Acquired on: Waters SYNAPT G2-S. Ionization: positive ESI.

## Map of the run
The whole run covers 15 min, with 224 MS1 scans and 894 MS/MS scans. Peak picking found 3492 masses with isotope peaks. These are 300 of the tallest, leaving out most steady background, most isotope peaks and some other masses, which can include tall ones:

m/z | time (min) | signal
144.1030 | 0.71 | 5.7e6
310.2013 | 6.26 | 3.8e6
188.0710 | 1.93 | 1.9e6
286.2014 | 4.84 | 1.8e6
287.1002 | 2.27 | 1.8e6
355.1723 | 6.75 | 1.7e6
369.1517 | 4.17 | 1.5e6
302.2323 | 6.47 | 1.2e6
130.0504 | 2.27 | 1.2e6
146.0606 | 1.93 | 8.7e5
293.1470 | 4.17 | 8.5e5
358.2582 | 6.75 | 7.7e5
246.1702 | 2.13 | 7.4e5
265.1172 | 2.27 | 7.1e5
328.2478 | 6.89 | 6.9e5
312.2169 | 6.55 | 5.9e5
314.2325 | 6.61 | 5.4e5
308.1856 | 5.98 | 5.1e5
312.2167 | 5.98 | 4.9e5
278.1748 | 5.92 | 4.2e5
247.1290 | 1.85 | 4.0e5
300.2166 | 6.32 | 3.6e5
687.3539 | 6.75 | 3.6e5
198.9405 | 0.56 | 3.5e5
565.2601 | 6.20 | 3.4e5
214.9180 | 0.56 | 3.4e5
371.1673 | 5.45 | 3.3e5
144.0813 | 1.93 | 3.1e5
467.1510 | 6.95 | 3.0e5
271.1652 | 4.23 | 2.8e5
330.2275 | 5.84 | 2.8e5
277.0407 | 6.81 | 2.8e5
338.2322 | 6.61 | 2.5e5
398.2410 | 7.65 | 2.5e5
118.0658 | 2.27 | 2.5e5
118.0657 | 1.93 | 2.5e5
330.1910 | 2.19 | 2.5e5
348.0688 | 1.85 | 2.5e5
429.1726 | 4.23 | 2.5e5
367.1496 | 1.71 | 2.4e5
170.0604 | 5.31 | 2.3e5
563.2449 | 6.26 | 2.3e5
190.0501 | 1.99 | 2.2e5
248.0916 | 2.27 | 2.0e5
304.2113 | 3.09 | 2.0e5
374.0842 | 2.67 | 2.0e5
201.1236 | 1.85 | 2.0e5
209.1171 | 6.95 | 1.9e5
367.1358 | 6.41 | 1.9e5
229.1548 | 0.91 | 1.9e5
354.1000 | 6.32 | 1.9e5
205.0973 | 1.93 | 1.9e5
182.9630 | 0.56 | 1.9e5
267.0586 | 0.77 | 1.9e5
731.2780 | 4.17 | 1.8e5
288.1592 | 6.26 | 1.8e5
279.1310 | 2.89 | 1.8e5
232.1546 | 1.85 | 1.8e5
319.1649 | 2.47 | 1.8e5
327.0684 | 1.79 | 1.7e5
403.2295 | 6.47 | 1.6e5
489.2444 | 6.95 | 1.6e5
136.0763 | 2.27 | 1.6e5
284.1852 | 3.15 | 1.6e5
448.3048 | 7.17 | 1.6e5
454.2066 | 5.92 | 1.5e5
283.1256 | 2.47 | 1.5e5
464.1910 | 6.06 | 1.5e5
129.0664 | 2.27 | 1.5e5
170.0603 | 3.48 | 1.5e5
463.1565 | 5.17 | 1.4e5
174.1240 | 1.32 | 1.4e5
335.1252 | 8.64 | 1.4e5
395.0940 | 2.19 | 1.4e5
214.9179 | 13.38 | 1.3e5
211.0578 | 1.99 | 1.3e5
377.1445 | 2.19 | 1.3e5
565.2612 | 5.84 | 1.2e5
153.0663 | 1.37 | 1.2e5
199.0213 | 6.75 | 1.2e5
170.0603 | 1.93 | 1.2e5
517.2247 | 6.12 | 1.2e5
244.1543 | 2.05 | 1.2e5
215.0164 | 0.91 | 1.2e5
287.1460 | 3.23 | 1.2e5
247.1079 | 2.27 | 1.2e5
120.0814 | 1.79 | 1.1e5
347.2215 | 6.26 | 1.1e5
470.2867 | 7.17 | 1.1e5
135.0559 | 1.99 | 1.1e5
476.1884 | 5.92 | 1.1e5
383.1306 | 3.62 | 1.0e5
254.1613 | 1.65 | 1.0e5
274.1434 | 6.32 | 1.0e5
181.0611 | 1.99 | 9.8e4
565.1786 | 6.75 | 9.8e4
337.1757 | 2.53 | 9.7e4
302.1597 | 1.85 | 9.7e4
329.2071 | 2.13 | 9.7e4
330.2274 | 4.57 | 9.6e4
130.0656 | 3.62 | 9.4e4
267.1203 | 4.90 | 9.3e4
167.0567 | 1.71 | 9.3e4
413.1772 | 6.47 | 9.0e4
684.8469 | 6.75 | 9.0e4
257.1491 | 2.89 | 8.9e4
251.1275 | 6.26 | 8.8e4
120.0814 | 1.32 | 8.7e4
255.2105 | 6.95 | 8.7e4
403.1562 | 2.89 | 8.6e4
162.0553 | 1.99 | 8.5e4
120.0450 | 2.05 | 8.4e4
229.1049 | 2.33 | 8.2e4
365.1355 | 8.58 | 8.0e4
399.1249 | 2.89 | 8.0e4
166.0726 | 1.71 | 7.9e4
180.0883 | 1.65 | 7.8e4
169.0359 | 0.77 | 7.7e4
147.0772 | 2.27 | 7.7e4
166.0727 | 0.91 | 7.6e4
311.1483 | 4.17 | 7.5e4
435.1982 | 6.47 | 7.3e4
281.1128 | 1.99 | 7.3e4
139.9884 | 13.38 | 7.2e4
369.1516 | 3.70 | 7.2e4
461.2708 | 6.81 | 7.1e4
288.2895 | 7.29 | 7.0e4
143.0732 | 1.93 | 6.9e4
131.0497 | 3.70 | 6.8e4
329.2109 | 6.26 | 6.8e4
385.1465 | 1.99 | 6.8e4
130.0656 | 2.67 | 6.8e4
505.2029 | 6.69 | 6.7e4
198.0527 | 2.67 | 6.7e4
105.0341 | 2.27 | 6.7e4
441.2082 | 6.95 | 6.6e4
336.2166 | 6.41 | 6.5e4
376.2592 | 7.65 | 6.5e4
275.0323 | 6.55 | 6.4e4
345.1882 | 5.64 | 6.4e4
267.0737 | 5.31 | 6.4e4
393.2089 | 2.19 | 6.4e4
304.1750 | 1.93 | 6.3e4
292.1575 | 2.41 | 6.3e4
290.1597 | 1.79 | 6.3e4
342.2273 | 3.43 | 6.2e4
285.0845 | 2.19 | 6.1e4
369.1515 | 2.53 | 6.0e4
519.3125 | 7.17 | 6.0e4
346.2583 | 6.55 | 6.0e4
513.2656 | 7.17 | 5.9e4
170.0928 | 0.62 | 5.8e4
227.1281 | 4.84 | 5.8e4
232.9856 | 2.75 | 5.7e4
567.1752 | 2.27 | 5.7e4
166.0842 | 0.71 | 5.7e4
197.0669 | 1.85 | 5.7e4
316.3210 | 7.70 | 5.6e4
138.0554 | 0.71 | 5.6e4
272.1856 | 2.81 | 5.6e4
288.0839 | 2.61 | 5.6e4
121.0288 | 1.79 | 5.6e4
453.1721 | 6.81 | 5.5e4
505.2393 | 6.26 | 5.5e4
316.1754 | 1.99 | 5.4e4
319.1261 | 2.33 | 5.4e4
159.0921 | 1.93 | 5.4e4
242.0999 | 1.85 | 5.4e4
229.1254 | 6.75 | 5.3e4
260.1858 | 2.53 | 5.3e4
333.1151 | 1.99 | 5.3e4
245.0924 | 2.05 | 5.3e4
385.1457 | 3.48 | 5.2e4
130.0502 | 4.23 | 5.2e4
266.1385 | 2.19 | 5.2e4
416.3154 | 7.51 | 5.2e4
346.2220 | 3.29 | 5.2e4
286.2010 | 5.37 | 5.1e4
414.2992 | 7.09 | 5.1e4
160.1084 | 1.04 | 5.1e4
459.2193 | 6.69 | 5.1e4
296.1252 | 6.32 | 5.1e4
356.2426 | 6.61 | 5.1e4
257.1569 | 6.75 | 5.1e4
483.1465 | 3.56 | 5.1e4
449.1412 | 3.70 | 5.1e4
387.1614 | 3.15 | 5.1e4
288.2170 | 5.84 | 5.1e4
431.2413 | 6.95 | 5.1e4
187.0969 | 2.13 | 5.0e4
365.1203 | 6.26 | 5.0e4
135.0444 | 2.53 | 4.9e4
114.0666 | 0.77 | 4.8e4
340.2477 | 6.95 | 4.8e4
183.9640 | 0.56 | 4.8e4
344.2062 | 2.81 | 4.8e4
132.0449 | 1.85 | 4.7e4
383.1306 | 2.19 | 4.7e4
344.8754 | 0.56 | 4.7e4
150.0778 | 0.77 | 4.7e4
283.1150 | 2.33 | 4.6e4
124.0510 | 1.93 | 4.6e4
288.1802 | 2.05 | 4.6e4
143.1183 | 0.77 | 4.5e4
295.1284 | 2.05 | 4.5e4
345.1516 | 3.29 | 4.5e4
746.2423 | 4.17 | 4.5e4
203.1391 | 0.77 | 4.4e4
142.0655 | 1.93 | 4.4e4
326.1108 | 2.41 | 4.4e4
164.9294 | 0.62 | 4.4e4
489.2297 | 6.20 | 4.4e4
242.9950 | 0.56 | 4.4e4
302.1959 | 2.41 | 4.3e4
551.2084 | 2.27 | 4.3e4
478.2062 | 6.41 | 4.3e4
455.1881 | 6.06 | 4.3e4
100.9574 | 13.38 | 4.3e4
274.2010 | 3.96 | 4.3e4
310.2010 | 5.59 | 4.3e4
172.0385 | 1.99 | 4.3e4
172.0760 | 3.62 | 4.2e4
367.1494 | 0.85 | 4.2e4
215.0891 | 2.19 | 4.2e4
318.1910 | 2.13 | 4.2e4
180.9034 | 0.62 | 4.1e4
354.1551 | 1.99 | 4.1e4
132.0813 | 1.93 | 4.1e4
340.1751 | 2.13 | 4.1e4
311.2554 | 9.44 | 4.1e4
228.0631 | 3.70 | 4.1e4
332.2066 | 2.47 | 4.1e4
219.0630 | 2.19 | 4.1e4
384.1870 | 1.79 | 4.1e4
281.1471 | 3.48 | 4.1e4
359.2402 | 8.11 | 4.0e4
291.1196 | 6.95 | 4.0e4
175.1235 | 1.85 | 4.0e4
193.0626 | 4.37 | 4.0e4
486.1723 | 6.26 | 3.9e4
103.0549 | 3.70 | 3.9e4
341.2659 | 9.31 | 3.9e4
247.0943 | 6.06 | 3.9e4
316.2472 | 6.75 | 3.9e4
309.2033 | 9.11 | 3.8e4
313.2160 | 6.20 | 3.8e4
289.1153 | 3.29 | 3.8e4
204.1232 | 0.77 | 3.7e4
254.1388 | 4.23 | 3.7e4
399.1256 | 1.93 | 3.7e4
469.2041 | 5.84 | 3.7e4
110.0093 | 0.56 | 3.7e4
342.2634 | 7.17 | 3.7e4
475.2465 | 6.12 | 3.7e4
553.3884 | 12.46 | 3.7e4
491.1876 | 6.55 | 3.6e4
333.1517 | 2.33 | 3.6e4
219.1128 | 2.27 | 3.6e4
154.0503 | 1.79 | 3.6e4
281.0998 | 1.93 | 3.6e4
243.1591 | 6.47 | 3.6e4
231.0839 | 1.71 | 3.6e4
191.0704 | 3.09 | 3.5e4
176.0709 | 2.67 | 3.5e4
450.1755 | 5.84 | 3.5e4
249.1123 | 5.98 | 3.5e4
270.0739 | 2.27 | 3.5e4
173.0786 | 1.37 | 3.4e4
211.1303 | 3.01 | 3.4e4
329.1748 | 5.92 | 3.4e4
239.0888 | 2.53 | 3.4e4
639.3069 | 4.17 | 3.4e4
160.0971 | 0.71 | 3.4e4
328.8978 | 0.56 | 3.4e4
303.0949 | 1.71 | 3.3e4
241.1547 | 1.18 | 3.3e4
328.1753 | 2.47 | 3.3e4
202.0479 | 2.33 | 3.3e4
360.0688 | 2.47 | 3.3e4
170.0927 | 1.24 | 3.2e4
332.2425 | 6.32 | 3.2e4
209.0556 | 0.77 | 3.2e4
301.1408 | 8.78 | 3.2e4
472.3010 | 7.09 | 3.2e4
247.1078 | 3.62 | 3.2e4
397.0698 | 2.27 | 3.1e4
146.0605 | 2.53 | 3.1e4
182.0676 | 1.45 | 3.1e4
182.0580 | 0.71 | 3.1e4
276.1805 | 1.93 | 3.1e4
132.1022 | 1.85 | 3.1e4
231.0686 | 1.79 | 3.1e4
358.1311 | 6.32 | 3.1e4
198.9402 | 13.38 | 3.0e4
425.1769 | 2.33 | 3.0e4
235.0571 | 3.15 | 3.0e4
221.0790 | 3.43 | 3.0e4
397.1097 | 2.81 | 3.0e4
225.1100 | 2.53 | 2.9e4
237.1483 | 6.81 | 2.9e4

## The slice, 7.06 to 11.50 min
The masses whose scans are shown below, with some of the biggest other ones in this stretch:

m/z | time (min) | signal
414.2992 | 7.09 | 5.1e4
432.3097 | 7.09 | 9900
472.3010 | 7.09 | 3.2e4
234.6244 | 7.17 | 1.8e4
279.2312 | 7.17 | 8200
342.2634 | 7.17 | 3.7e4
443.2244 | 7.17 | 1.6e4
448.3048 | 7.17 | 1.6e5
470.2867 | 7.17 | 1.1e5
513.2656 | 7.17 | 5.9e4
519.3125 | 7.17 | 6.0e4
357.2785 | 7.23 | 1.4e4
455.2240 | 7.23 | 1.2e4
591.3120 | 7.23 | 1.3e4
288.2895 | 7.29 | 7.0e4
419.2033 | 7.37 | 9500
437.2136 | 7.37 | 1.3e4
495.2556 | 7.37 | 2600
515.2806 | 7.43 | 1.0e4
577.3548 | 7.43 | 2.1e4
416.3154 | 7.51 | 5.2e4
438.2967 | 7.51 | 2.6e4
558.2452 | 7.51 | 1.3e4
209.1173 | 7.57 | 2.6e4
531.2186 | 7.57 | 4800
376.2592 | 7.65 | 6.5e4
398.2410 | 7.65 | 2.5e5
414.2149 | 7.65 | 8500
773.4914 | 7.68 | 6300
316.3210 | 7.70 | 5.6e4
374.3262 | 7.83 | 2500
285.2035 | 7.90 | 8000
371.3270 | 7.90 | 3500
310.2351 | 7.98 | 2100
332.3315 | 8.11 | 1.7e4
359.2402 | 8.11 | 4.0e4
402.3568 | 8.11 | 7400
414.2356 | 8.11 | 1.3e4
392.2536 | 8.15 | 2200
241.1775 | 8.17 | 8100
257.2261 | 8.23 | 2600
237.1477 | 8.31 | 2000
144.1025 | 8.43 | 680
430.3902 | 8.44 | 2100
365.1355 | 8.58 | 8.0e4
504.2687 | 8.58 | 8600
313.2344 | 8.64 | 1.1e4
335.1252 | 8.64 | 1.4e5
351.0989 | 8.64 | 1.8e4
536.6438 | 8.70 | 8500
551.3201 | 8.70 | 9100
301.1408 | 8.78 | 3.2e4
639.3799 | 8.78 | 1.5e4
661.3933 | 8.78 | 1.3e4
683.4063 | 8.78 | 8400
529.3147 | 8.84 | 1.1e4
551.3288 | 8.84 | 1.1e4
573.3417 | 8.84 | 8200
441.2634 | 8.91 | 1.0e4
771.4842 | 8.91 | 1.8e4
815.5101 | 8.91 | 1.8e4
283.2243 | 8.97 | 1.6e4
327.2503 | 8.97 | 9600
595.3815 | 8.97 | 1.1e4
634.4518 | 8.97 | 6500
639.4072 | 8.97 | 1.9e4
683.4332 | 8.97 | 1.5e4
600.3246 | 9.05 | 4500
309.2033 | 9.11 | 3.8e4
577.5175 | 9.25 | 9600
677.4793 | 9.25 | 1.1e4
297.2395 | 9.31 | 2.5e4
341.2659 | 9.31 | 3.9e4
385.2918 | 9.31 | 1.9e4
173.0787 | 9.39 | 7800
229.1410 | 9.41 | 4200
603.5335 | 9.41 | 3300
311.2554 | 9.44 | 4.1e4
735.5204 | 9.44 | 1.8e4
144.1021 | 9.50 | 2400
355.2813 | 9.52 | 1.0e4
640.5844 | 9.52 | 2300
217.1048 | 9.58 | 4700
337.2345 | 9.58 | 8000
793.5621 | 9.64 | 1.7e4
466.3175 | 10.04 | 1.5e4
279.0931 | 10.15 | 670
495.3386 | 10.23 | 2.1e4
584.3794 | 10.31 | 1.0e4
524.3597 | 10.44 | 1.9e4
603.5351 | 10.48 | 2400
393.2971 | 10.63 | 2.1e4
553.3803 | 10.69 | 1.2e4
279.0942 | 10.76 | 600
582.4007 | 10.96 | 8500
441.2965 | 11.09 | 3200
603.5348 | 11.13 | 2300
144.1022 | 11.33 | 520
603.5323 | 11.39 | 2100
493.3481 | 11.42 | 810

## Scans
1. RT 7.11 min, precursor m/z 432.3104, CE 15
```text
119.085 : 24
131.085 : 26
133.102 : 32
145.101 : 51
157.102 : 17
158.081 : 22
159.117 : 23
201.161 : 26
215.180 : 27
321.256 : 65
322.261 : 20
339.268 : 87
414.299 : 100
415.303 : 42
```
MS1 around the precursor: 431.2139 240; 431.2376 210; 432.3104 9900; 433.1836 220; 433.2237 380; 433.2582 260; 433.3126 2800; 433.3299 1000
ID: Composition C26H42NO4+; not identified further. Estimated probability 1.00. Class: Steroids and steroid derivatives.
Peak formulas, by exact mass: 414.299 C26H40NO3+; 339.268 C24H35O+; 321.256 C24H33+; 215.180 C16H23+; 159.117 C12H15+; 158.081 C7H12NO3+; 157.102 C12H13+; 145.101 C11H13+; 133.102 C10H13+; 131.085 C10H11+; 119.085 C9H11+

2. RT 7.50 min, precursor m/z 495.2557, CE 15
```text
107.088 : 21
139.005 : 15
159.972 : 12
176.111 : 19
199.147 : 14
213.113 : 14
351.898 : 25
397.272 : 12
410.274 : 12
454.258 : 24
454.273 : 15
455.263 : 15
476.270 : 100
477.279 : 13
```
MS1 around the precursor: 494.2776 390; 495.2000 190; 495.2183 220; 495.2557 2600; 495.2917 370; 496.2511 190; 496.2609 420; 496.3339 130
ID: Ion formula probably C24H40NaO9+. This ion alone may not settle the call. Some main peaks are unassigned, so the spectrum may be mixed.

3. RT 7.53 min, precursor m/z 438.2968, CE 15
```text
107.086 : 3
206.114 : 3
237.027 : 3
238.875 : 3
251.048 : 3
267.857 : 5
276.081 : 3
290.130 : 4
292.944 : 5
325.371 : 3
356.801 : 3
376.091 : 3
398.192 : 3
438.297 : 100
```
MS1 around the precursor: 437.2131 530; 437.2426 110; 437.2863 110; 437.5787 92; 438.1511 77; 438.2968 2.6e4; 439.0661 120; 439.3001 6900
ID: Ion formula probably C26H41NNaO3+. This ion alone may not settle the call.

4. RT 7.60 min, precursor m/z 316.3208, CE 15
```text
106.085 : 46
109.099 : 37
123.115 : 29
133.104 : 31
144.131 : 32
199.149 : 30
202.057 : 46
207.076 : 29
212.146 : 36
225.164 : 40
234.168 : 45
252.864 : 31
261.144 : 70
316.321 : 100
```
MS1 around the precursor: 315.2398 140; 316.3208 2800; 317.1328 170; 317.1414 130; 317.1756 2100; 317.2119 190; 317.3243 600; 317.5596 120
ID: Ion formula probably C19H42NO2+. This scan alone may not settle the call. Some main peaks are unassigned, so the spectrum may be mixed.

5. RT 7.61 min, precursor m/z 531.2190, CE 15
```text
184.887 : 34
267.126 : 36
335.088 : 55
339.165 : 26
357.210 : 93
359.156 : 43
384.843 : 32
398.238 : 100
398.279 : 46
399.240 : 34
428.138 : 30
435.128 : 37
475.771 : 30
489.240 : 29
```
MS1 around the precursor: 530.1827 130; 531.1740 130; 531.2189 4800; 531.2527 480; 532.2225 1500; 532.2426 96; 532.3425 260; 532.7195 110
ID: Ion formula probably C26H36NaO10+. This scan alone may not settle the call. Some main peaks are unassigned, so the spectrum may be mixed.

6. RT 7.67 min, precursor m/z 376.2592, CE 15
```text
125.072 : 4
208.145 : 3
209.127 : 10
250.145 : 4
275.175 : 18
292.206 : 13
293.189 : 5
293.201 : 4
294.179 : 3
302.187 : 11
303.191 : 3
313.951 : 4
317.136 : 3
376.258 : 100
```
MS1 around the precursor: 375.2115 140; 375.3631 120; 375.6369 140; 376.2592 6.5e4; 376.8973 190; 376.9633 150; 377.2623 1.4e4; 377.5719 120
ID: [M+H]+ of C21H33N3O3; best candidate, uncertain: CC(C)(C)C(=O)Nc1cc(NC(=O)C(C)(C)C)cc(NC(=O)C(C)(C)C)c1. Estimated probability 0.65. Class: Benzene and substituted derivatives. This scan alone may not settle the call.
Peak formulas, by exact mass: 376.258 precursor; 302.187 C17H24N3O2+; 294.179 C15H24N3O3+; 293.201 C20H25N2+; 275.175 C16H23N2O2+; 250.145 C14H20NO3+; 209.127 C11H17N2O2+; 208.145 C11H18N3O+; 125.072 C6H9N2O+
Candidates for C21H33N3O3 [M+H]+, with the chance of each: CC(C)(C)C(=O)Nc1cc(NC(=O)C(C)(C)C)cc(NC(=O)C(C)(C)C)c1 0.65; none of these 0.35

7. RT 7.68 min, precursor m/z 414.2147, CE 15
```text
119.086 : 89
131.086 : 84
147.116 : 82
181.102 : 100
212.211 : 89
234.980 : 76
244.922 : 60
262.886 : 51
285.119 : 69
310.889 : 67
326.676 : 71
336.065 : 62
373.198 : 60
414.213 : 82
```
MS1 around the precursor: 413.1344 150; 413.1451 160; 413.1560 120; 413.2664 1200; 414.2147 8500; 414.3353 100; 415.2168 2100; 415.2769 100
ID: Comes out with scan 6, and the two masses fit one molecule, C21H33N3O3, as [M+H]+ there and [M+K]+ here. That would make the ion C21H33KN3O3+.

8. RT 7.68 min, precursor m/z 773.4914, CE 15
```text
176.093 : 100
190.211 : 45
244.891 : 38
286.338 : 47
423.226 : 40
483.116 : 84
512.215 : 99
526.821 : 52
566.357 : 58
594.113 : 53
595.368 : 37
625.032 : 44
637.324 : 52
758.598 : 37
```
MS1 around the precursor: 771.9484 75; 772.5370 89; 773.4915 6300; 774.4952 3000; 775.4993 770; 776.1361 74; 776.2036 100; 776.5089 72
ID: Ion formula probably C42H66N6NaO6+. This ion alone may not settle the call. Some main peaks are unassigned, so the spectrum may be mixed.

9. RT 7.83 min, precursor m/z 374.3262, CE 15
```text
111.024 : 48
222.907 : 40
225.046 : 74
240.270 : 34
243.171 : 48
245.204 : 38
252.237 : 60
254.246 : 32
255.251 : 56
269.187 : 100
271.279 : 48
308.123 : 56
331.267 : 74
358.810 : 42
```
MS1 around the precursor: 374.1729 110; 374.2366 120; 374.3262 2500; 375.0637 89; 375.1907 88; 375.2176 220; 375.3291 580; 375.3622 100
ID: Ion formula probably C21H44NO4+. This scan alone may not settle the call. Some main peaks are unassigned, so the spectrum may be mixed.

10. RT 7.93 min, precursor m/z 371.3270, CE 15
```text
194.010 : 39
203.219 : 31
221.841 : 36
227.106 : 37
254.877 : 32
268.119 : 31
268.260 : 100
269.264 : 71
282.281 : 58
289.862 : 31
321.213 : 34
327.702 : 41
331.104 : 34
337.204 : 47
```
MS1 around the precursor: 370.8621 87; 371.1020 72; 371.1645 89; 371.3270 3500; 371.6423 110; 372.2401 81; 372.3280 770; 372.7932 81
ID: Ion formula probably C21H43N2O3+. This scan alone may not settle the call. Some main peaks are unassigned, so the spectrum may be mixed.

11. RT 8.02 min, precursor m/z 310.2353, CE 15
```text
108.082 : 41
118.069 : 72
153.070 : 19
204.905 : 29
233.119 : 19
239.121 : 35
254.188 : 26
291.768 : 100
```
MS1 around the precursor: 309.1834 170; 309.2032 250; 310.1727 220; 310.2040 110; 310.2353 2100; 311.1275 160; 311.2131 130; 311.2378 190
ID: Ion formula probably C16H33NNaO3+. This ion alone may not settle the call. Some main peaks are unassigned, so the spectrum may be mixed.

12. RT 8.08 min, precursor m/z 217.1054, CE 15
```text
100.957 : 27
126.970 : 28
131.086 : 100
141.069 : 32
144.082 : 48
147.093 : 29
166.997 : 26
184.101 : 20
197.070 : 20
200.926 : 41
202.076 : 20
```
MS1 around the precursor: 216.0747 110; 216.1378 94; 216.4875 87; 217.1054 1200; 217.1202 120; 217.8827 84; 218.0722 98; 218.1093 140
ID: By mass alone: 131.086 C10H11+. The spectrum may be mixed.

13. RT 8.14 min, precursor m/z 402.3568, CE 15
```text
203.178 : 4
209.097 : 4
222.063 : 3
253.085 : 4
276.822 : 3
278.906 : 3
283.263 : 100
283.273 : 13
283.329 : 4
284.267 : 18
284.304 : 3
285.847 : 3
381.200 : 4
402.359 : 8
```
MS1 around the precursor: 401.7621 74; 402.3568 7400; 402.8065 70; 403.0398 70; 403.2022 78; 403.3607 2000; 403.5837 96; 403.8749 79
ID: Ion formula probably C23H48NO4+. Estimated probability 0.54.
Peak formulas, by exact mass: 402.359 precursor; 283.263 C18H35O2+

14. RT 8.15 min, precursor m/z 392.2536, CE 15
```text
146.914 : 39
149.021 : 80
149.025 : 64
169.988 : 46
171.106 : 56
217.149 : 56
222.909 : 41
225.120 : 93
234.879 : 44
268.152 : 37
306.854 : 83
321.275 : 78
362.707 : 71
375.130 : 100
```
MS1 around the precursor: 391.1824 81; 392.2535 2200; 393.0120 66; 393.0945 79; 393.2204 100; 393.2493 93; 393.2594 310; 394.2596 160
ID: Ion formula probably C21H39KNO3+. This ion alone may not settle the call. Some main peaks are unassigned, so the spectrum may be mixed.

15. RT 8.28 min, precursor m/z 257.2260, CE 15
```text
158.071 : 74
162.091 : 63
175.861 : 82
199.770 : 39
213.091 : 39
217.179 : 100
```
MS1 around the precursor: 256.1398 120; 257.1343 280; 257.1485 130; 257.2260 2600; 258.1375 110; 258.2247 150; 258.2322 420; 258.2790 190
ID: Ion formula probably C19H29+. This scan alone may not settle the call. Some main peaks are unassigned, so the spectrum may be mixed.

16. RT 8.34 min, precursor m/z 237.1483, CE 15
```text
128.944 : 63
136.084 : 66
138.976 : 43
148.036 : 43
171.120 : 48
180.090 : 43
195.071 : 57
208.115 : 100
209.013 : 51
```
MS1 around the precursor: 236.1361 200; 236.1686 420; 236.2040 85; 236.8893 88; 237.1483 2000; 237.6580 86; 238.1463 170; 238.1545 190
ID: Composition C14H21O3+; not identified further. This scan alone may not settle the call. Some main peaks are unassigned, so the spectrum may be mixed.

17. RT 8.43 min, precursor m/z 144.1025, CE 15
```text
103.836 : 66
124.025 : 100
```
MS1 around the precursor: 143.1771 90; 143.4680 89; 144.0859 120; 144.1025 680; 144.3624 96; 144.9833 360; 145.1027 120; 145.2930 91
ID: Ion formula probably C7H14NO2+. This scan alone may not settle the call. The spectrum may be mixed.

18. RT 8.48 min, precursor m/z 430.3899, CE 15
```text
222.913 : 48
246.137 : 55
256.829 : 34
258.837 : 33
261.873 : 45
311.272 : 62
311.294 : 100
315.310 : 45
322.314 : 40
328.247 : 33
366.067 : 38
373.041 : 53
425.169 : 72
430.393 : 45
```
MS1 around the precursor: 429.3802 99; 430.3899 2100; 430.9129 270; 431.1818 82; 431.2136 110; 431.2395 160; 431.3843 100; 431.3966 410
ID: Ion formula probably C25H52NO4+. This scan alone may not settle the call. Some main peaks are unassigned, so the spectrum may be mixed.

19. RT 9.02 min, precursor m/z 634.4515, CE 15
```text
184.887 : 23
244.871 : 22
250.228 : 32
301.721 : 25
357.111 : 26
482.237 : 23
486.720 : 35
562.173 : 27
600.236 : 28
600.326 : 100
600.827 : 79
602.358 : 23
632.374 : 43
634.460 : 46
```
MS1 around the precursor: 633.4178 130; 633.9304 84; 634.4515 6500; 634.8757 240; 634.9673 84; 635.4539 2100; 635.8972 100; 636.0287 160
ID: Ion formula probably C33H64NO10+. This scan alone may not settle the call. Some main peaks are unassigned, so the spectrum may be mixed.

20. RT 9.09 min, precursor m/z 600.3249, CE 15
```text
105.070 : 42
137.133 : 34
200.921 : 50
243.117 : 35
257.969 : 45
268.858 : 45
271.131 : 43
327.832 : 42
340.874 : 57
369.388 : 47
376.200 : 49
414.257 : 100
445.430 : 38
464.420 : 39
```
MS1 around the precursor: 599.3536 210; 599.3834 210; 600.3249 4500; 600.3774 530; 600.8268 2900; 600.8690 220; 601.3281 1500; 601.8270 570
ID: By mass alone: 137.133 C10H17+, 105.070 C8H9+. The spectrum may be mixed.

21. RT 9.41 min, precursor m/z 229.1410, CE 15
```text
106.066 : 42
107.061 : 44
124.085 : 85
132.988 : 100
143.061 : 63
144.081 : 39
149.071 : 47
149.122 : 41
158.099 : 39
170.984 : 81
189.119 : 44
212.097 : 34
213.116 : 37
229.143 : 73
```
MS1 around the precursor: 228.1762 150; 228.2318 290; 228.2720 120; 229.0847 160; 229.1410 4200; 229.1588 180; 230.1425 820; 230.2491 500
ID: Not annotated.

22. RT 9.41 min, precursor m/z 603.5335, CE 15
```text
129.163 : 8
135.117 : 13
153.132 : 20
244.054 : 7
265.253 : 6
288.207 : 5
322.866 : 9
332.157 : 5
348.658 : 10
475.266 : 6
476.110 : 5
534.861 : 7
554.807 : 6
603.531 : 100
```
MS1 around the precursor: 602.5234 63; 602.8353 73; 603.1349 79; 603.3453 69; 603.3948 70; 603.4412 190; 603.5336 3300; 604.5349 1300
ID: By mass alone: 135.117 C10H15+, 129.163 C9H21+.

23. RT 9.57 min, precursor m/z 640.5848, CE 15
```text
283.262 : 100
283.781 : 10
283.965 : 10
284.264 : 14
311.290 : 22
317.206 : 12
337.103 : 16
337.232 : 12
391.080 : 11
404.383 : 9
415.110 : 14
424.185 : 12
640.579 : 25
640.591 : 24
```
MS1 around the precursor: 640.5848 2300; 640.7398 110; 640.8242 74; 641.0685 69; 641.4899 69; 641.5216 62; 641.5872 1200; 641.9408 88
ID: Ion formula probably C39H78NO5+. This scan alone may not settle the call.

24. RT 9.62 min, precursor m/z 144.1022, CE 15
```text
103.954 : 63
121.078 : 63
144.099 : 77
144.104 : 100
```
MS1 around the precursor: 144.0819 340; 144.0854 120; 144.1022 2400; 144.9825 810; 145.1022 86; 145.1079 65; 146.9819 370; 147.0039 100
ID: Composition C7H14NO2+; not identified further. This scan alone may not settle the call.

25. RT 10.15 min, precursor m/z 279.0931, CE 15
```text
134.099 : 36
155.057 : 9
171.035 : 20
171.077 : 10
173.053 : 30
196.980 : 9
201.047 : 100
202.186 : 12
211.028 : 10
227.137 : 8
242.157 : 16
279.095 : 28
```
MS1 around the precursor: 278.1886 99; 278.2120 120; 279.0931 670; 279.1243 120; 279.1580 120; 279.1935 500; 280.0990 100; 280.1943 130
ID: [M+H]+ of C18H15OP; best candidate, uncertain: Triphenylphosphine oxide, O=P(c1ccccc1)(c1ccccc1)c1ccccc1. Estimated probability 0.64. Class: Benzene and substituted derivatives. The spectrum may be mixed.
Peak formulas, by exact mass: 279.095 precursor; 201.047 C12H10OP+
Candidates for C18H15OP [M+H]+, with the chance of each: Triphenylphosphine oxide, O=P(c1ccccc1)(c1ccccc1)c1ccccc1 0.64; 2-diphenylphosphanylphenol, Oc1ccccc1P(c1ccccc1)c1ccccc1 0.04; none of these 0.32

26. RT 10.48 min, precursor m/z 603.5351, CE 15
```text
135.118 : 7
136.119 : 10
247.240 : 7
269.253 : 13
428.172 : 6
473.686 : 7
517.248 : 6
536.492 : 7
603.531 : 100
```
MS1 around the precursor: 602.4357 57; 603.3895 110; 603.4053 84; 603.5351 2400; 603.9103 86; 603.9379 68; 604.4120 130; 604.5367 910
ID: Ion formula probably C39H71O4+.

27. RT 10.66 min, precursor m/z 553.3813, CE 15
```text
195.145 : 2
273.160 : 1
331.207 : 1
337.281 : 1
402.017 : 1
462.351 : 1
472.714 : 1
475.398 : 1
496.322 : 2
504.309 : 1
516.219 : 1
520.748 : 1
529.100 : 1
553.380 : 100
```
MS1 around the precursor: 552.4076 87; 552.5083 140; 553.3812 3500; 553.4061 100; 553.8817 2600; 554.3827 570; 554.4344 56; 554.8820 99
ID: Likely multiply charged ion. This ion alone may not settle the call. Estimated probability 0.90.

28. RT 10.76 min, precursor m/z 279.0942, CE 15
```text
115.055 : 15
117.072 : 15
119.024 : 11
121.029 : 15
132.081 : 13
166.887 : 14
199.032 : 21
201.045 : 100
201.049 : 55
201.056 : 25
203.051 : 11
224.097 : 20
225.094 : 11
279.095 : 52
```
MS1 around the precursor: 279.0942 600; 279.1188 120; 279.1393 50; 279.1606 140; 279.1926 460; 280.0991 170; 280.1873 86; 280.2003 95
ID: [M+H]+ of C18H15OP; best candidate, uncertain: Triphenylphosphine oxide, O=P(c1ccccc1)(c1ccccc1)c1ccccc1. Some main peaks are unassigned, so the spectrum may be mixed. The spectrum may be mixed.

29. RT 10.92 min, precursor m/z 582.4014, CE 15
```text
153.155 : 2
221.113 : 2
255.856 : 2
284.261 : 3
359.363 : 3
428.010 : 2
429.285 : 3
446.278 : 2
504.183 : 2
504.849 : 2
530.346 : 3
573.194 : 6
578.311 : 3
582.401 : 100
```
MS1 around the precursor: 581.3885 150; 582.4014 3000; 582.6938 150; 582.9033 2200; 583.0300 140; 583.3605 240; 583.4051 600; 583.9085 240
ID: Likely multiply charged ion. This ion alone may not settle the call. Estimated probability 0.90.

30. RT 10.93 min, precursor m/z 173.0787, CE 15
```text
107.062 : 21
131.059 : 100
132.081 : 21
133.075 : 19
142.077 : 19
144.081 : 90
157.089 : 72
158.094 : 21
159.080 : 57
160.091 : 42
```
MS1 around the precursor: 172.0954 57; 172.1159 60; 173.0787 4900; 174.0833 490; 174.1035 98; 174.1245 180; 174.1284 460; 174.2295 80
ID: Unassigned.

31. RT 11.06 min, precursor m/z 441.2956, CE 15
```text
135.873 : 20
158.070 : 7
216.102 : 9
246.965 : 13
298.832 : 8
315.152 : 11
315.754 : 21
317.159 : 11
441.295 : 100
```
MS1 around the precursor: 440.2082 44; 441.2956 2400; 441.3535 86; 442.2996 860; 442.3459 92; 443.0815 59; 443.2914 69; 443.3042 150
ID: Ion formula probably C26H42NaO4+. This ion alone may not settle the call.

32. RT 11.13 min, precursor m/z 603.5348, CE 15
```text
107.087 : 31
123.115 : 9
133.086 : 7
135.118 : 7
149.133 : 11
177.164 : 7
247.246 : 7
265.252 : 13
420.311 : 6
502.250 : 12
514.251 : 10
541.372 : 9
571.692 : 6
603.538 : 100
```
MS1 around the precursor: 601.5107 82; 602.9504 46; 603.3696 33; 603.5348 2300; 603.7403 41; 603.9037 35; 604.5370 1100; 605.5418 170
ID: C39H71O4+; most likely C39H72O5 as [M+H-H2O]+. No structure assigned. Estimated probability 0.74.
Peak formulas, by exact mass: 603.538 precursor; 265.252 C18H33O+; 177.164 C13H21+; 149.133 C11H17+; 135.118 C10H15+; 107.087 C8H11+

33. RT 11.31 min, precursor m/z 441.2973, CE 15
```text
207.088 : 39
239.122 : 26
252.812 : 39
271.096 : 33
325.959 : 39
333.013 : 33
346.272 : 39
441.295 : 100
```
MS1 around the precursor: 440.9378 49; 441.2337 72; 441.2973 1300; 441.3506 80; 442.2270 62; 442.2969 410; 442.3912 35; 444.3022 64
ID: Ion formula probably C26H42NaO4+. This ion alone may not settle the call. Some main peaks are unassigned, so the spectrum may be mixed.

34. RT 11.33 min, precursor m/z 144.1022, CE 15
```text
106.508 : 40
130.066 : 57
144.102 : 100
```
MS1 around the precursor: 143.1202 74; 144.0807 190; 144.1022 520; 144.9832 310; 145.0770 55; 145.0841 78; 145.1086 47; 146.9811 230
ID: Ion formula probably C7H14NO2+. This scan alone may not settle the call.

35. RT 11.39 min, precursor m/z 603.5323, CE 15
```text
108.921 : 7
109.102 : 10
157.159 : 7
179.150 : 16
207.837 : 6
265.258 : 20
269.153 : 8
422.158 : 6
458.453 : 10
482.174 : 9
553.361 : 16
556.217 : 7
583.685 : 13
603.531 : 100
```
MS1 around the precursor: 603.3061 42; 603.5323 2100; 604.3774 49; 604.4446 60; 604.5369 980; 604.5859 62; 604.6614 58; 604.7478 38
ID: Ion formula probably C39H71O4+. This scan alone may not settle the call.

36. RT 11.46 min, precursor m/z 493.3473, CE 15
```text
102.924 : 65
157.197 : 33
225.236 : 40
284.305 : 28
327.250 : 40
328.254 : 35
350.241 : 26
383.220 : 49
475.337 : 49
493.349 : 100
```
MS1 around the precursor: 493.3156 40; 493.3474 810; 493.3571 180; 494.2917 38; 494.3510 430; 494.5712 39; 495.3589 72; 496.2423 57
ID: Ion formula probably C27H50NaO6+. This scan alone may not settle the call.

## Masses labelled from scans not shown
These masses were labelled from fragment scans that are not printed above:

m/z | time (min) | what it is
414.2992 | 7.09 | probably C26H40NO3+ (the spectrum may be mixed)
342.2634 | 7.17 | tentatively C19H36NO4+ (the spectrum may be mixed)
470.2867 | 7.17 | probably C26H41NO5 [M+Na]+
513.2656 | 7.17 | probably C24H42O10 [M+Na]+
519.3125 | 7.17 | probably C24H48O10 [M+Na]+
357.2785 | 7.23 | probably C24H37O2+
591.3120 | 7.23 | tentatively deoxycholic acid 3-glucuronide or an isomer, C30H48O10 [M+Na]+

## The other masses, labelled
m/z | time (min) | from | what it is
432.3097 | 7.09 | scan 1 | C26H42NO4+
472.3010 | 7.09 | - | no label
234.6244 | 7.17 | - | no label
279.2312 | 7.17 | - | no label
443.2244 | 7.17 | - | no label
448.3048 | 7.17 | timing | probably [M+H]+ of the molecule that gives 470.2867 (C26H41NO5)
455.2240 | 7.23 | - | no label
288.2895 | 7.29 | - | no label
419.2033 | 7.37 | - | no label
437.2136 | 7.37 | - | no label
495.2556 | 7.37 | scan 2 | tentatively C24H40NaO9+ (the spectrum may be mixed)
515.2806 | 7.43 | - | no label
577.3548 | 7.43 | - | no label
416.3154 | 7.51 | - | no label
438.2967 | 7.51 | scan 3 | tentatively C26H41NNaO3+
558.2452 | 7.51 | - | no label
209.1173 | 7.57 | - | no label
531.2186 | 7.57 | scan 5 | tentatively C26H36NaO10+ (the spectrum may be mixed)
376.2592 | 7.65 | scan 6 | tentatively CC(C)(C)C(=O)Nc1cc(NC(=O)C(C)(C)C)cc(NC(=O)C(C)(C)C)c1, C21H33N3O3 [M+H]+, usually a lab contaminant
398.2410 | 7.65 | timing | probably [M+Na]+ of the molecule that gives 376.2592 (C21H33N3O3), usually a lab contaminant
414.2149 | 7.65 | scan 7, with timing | probably [M+K]+ of the molecule that gives 376.2592 (C21H33N3O3), usually a lab contaminant
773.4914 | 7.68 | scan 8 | tentatively C42H66N6NaO6+ (the spectrum may be mixed)
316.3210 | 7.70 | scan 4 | tentatively C19H42NO2+ (the spectrum may be mixed)
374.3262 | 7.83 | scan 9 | tentatively C21H44NO4+ (the spectrum may be mixed)
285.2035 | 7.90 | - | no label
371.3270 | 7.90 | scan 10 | tentatively C21H43N2O3+ (the spectrum may be mixed)
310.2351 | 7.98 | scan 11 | tentatively C16H33NNaO3+ (the spectrum may be mixed)
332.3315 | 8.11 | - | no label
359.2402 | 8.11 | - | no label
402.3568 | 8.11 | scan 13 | tentatively C23H48NO4+
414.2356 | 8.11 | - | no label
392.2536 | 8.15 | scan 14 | tentatively C21H39KNO3+ (the spectrum may be mixed)
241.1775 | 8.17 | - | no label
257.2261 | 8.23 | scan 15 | tentatively C19H29+ (the spectrum may be mixed)
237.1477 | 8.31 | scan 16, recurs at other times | probably C14H21O3+ (the spectrum may be mixed) (perhaps background, or a peak's tail)
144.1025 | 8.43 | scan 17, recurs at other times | tentatively C7H14NO2+ (the spectrum may be mixed) (perhaps background, or a peak's tail)
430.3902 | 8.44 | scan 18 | tentatively C25H52NO4+ (the spectrum may be mixed)
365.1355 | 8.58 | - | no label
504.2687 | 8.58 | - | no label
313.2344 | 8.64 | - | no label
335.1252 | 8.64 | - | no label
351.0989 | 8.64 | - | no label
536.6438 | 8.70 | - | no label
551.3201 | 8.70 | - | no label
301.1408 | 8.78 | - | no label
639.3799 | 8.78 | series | probably a PEG-type polymer or detergent, one of a series 44.026 Da apart in neutral mass
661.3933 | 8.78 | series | probably a PEG-type polymer or detergent, one of a series 44.026 Da apart in neutral mass
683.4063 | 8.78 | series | probably a PEG-type polymer or detergent, one of a series 44.026 Da apart in neutral mass
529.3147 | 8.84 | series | probably a PEG-type polymer or detergent, one of a series 44.026 Da apart in neutral mass
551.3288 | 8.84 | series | probably a PEG-type polymer or detergent, one of a series 44.026 Da apart in neutral mass
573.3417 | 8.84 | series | probably a PEG-type polymer or detergent, one of a series 44.026 Da apart in neutral mass
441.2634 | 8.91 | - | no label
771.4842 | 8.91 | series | probably a PEG-type polymer or detergent, one of a series 44.026 Da apart in neutral mass
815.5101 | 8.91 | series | probably a PEG-type polymer or detergent, one of a series 44.026 Da apart in neutral mass
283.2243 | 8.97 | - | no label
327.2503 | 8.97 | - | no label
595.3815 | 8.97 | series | probably a PEG-type polymer or detergent, one of a series 44.026 Da apart in neutral mass
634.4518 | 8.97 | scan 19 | tentatively C33H64NO10+ (the spectrum may be mixed)
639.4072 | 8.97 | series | probably a PEG-type polymer or detergent, one of a series 44.026 Da apart in neutral mass
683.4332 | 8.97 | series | probably a PEG-type polymer or detergent, one of a series 44.026 Da apart in neutral mass
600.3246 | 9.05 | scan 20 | no label
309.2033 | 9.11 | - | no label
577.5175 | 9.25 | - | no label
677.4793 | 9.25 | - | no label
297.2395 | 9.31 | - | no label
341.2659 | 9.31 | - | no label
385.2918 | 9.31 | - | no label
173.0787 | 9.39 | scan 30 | no label
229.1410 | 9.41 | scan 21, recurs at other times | no label (perhaps background, or a peak's tail)
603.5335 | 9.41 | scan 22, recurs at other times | no label (perhaps background, or a peak's tail)
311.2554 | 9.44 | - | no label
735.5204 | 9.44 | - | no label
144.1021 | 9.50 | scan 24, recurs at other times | probably C7H14NO2+ (perhaps background, or a peak's tail)
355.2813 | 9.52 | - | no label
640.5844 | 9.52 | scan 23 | tentatively C39H78NO5+
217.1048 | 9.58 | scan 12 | no label
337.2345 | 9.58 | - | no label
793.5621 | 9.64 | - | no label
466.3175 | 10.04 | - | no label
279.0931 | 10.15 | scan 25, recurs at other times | tentatively Triphenylphosphine oxide, C18H15OP [M+H]+ (the spectrum may be mixed), usually a lab contaminant (perhaps background, or a peak's tail)
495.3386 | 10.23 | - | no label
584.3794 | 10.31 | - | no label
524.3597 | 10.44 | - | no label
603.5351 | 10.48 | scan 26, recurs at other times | tentatively C39H71O4+ (perhaps background, or a peak's tail)
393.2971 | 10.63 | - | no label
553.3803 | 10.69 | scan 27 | probably a multiply charged ion
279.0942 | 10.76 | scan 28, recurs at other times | tentatively Triphenylphosphine oxide, C18H15OP [M+H]+ (the spectrum may be mixed), usually a lab contaminant (perhaps background, or a peak's tail)
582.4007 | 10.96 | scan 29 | probably a multiply charged ion
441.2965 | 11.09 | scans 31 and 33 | tentatively C26H42NaO4+
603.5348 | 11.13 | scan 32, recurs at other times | probably C39H72O5 [M+H-H2O]+ (perhaps background, or a peak's tail)
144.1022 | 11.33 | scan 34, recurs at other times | tentatively C7H14NO2+ (perhaps background, or a peak's tail)
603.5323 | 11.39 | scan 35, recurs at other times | tentatively C39H71O4+ (perhaps background, or a peak's tail)
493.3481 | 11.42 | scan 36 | tentatively C27H50NaO6+

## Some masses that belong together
- At 7.17 min, 2 masses probably come from one molecule, C26H41NO5: 470.2867 [M+Na]+ and 448.3048 [M+H]+.
- At 7.65 min, 3 masses probably come from one molecule, tentatively CC(C)(C)C(=O)Nc1cc(NC(=O)C(C)(C)C)cc(NC(=O)C(C)(C)C)c1 (C21H33N3O3), usually a lab contaminant: 376.2592 [M+H]+, 398.2410 [M+Na]+ and 414.2149 [M+K]+.